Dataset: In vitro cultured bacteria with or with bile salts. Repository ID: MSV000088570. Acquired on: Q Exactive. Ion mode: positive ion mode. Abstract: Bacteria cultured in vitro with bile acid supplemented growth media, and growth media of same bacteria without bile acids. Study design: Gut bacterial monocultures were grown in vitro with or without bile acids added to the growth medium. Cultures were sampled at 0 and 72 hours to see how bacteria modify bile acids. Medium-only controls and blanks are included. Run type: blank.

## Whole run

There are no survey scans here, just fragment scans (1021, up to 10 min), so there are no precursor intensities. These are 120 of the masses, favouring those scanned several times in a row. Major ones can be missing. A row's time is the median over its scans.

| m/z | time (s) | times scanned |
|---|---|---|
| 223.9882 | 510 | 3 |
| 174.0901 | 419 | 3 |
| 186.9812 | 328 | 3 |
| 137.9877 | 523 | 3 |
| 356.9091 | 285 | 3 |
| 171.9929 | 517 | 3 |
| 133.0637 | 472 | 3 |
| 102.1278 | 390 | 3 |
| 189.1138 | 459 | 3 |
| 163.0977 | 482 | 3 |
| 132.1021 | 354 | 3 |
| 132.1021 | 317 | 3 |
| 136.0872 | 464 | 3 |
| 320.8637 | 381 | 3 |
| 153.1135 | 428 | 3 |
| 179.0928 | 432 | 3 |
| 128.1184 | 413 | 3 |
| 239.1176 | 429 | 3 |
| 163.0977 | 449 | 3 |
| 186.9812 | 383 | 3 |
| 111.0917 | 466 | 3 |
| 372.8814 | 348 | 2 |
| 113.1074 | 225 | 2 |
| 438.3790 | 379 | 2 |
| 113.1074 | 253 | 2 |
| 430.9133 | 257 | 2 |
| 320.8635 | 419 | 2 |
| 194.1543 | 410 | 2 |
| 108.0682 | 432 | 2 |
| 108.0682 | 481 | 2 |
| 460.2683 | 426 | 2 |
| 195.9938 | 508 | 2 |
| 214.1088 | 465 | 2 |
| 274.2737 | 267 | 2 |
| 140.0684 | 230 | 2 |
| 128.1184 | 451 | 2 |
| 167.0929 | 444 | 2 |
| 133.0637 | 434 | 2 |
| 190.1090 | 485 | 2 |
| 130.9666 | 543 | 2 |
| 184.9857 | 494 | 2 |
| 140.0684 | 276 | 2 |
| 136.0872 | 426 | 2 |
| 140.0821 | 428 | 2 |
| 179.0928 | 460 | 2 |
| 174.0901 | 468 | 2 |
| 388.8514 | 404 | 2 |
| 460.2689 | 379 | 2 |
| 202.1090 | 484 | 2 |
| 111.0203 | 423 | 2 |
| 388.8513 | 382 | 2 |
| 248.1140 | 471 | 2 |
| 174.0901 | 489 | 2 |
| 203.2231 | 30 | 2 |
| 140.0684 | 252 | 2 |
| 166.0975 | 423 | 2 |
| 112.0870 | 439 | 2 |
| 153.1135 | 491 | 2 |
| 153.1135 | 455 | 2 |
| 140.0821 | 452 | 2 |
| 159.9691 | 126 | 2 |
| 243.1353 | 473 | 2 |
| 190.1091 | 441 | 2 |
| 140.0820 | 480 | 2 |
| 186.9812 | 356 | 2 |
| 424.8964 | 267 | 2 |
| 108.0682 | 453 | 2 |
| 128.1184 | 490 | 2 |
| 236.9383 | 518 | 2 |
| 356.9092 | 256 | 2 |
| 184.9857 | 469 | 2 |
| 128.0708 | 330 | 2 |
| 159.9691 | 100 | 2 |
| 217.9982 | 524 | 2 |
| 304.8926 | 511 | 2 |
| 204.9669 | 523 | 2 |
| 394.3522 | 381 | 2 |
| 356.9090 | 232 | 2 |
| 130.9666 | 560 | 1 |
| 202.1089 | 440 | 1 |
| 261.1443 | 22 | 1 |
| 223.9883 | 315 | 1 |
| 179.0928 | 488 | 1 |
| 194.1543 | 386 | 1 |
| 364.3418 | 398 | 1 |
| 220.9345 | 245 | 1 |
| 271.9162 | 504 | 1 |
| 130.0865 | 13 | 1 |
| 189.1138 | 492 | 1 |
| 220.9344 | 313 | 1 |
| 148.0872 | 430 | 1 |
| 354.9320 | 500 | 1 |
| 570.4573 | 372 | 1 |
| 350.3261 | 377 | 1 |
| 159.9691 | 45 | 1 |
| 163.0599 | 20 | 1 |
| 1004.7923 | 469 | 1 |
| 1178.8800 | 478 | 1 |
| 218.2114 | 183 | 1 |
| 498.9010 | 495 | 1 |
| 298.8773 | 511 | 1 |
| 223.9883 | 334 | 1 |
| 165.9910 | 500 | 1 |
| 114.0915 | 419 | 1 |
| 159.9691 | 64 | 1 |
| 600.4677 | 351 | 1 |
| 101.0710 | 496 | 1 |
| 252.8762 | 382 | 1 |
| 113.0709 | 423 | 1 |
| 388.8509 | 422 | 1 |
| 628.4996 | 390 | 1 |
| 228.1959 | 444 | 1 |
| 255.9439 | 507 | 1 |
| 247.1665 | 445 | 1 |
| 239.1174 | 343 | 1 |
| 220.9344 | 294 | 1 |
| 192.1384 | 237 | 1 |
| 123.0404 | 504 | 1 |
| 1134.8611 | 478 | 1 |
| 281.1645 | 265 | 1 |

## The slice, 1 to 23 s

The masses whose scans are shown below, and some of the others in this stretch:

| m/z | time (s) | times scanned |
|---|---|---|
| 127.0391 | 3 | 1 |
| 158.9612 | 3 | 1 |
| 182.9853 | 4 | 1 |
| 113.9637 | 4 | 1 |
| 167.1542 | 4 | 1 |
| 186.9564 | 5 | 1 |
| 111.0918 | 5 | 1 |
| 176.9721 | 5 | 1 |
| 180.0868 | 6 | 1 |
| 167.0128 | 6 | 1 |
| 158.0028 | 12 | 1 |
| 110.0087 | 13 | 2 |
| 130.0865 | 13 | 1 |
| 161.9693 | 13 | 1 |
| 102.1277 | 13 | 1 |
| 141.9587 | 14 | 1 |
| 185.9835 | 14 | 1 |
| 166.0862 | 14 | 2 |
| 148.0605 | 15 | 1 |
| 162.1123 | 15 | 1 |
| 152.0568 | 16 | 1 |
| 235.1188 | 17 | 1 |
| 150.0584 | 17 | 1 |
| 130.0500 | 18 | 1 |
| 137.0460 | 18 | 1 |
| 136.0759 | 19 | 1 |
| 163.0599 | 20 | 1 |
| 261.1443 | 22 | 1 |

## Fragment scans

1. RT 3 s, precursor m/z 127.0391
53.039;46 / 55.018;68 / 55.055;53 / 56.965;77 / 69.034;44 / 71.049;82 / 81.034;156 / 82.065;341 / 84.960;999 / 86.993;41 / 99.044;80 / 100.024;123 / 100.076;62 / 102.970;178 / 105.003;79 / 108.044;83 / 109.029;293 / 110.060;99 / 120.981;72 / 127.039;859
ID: Tentative composition C6H7O3+. This scan alone may not settle the call. Some main peaks are unassigned, so the spectrum may be mixed.

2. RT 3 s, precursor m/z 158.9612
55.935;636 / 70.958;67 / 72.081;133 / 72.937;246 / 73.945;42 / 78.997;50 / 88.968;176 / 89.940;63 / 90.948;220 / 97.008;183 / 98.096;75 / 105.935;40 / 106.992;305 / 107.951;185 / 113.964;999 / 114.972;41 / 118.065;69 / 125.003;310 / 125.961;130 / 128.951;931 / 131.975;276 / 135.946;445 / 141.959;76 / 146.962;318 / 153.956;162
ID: Reads as inorganic or metal-containing ion.

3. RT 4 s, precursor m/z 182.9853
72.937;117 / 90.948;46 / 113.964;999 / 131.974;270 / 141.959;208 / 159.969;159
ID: Reads as inorganic or metal-containing ion.

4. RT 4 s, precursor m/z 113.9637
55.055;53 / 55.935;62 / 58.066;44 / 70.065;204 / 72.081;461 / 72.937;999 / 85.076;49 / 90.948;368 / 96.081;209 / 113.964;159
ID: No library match. No confident formula.

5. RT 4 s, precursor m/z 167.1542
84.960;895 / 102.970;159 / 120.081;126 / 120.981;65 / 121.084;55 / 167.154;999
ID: Tentative composition C10H19N2+. Possibly formed in the source. Some main peaks are unassigned, so the spectrum may be mixed.

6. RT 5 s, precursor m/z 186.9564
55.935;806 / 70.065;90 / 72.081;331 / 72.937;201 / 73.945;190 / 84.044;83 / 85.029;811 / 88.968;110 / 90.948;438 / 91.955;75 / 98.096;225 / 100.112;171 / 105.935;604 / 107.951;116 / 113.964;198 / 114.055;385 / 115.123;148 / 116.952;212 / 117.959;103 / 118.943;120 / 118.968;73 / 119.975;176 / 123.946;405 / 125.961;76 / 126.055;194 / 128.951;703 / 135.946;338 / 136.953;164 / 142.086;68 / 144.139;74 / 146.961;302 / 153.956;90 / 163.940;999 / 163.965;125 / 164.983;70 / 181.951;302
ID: Reads as inorganic or metal-containing ion.

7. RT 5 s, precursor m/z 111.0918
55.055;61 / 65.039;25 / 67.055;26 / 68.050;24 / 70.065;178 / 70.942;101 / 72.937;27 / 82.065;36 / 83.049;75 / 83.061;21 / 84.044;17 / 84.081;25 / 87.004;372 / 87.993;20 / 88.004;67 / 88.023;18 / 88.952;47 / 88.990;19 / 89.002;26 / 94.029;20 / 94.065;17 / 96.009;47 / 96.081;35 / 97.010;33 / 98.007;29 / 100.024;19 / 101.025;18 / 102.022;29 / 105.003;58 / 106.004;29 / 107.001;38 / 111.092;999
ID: Tentative composition C6H11N2+. The call may need more than this one scan.

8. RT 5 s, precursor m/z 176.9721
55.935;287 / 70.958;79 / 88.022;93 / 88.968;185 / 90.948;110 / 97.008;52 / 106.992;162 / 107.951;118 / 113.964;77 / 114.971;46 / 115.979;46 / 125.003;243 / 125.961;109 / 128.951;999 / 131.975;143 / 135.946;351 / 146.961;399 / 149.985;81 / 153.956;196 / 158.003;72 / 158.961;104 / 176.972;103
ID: Reads as inorganic or metal-containing ion.

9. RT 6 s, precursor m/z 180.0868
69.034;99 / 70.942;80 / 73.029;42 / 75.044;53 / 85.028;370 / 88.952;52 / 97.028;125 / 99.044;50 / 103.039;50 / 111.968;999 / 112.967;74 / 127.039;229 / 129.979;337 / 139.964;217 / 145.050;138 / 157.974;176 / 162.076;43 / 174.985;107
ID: Tentative composition C6H14NO5+. Some main peaks are unassigned, so the spectrum may be mixed.

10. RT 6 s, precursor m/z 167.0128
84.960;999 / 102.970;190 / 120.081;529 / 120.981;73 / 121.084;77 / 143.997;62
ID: Reads as calcium adduct ion (CaC5H7N2O2+).

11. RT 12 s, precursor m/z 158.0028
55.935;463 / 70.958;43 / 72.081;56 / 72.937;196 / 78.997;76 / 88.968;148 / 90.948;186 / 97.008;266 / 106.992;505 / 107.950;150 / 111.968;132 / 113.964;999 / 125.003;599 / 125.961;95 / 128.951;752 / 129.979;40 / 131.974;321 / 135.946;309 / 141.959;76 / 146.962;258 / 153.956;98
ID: Reads as inorganic or metal-containing ion.

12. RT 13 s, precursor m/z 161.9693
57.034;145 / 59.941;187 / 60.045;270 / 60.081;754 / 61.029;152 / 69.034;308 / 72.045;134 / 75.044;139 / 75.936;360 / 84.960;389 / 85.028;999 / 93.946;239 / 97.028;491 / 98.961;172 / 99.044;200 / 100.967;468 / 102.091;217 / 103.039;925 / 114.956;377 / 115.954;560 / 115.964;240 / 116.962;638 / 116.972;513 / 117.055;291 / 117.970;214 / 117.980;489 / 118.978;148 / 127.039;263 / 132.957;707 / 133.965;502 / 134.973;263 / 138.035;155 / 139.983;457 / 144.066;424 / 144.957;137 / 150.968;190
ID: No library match. No confident formula. Losses from the precursor: CO2 to 117.980, CH2O2 to 115.964.

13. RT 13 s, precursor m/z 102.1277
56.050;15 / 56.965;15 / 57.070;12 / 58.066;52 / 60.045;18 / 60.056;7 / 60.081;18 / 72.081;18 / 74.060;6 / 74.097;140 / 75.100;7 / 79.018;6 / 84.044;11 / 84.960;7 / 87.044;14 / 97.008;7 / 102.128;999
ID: Ion C6H16N+, likely [M+H]+ of C6H15N; structure open.
Peak assignments:
  57.070: C4H9+ (loss of C2H7N)
  58.066: C3H8N+ (loss of C3H8)
  60.081: C3H10N+ (loss of C3H6)
  72.081: C4H10N+ (loss of C2H6)
  74.097: C4H12N+ (loss of C2H4)
  102.128: C6H16N+ precursor
Chance of each structure for C6H15N [M+H]+:
  Triethylamine, CCN(CC)CC: 58%
  other: 42%

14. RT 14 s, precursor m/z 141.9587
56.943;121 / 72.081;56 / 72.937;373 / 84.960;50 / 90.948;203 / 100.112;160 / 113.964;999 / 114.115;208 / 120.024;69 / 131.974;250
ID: Reads as inorganic or metal-containing ion.

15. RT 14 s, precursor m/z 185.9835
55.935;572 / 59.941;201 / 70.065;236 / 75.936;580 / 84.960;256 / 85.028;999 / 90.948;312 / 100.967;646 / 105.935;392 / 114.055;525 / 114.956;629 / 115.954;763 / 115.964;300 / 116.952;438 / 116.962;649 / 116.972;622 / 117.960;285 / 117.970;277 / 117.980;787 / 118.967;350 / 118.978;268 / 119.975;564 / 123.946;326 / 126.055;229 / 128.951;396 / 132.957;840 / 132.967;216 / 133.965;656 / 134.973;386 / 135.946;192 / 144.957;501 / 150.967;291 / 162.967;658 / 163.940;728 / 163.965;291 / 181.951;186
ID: Reads as inorganic or metal-containing ion.

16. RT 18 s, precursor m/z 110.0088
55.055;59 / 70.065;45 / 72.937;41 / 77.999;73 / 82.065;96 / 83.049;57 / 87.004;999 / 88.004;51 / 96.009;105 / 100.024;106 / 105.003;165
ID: Reads as magnesium adduct ion (MgC3H4NO2+).

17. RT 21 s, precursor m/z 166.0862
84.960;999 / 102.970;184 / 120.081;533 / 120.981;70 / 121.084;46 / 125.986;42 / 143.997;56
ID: Composition C9H12NO2+; not identified further. This scan alone may not settle the call. Some main peaks are unassigned, so the spectrum may be mixed.

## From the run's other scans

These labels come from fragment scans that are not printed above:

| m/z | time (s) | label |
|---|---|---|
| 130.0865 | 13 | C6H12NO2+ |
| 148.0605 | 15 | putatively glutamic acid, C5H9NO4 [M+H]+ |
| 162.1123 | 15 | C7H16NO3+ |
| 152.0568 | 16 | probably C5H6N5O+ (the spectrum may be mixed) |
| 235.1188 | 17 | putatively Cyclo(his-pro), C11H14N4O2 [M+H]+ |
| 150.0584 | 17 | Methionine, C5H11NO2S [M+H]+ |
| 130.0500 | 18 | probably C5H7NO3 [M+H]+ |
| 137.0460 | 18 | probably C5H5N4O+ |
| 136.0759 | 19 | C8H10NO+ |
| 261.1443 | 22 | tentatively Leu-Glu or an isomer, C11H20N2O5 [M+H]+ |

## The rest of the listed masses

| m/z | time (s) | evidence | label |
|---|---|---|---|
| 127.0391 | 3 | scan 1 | tentatively C6H7O3+ (the spectrum may be mixed) |
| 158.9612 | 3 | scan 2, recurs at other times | probably an inorganic or metal-containing ion (perhaps background, or a peak's tail) |
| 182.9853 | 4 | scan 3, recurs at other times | probably an inorganic or metal-containing ion (perhaps background, or a peak's tail) |
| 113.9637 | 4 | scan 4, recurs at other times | no label (perhaps background, or a peak's tail) |
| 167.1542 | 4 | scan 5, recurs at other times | tentatively C10H19N2+ (the spectrum may be mixed) (perhaps background, or a peak's tail) |
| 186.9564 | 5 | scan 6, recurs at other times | probably an inorganic or metal-containing ion (perhaps background, or a peak's tail) |
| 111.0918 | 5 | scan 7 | tentatively C6H11N2+ |
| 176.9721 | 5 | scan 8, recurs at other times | probably an inorganic or metal-containing ion (perhaps background, or a peak's tail) |
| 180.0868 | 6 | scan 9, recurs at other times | tentatively C6H14NO5+ (the spectrum may be mixed) (perhaps background, or a peak's tail) |
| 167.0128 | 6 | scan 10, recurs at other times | probably a calcium adduct ion (perhaps background, or a peak's tail) |
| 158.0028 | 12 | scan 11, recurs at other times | probably an inorganic or metal-containing ion (perhaps background, or a peak's tail) |
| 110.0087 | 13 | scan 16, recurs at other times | probably a magnesium adduct ion (perhaps background, or a peak's tail) |
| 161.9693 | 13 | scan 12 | no label |
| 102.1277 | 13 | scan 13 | probably C6H15N [M+H]+ |
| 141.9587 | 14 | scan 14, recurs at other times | probably an inorganic or metal-containing ion (perhaps background, or a peak's tail) |
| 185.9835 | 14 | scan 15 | probably an inorganic or metal-containing ion |
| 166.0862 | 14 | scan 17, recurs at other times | probably C9H12NO2+ (the spectrum may be mixed) (perhaps background, or a peak's tail) |
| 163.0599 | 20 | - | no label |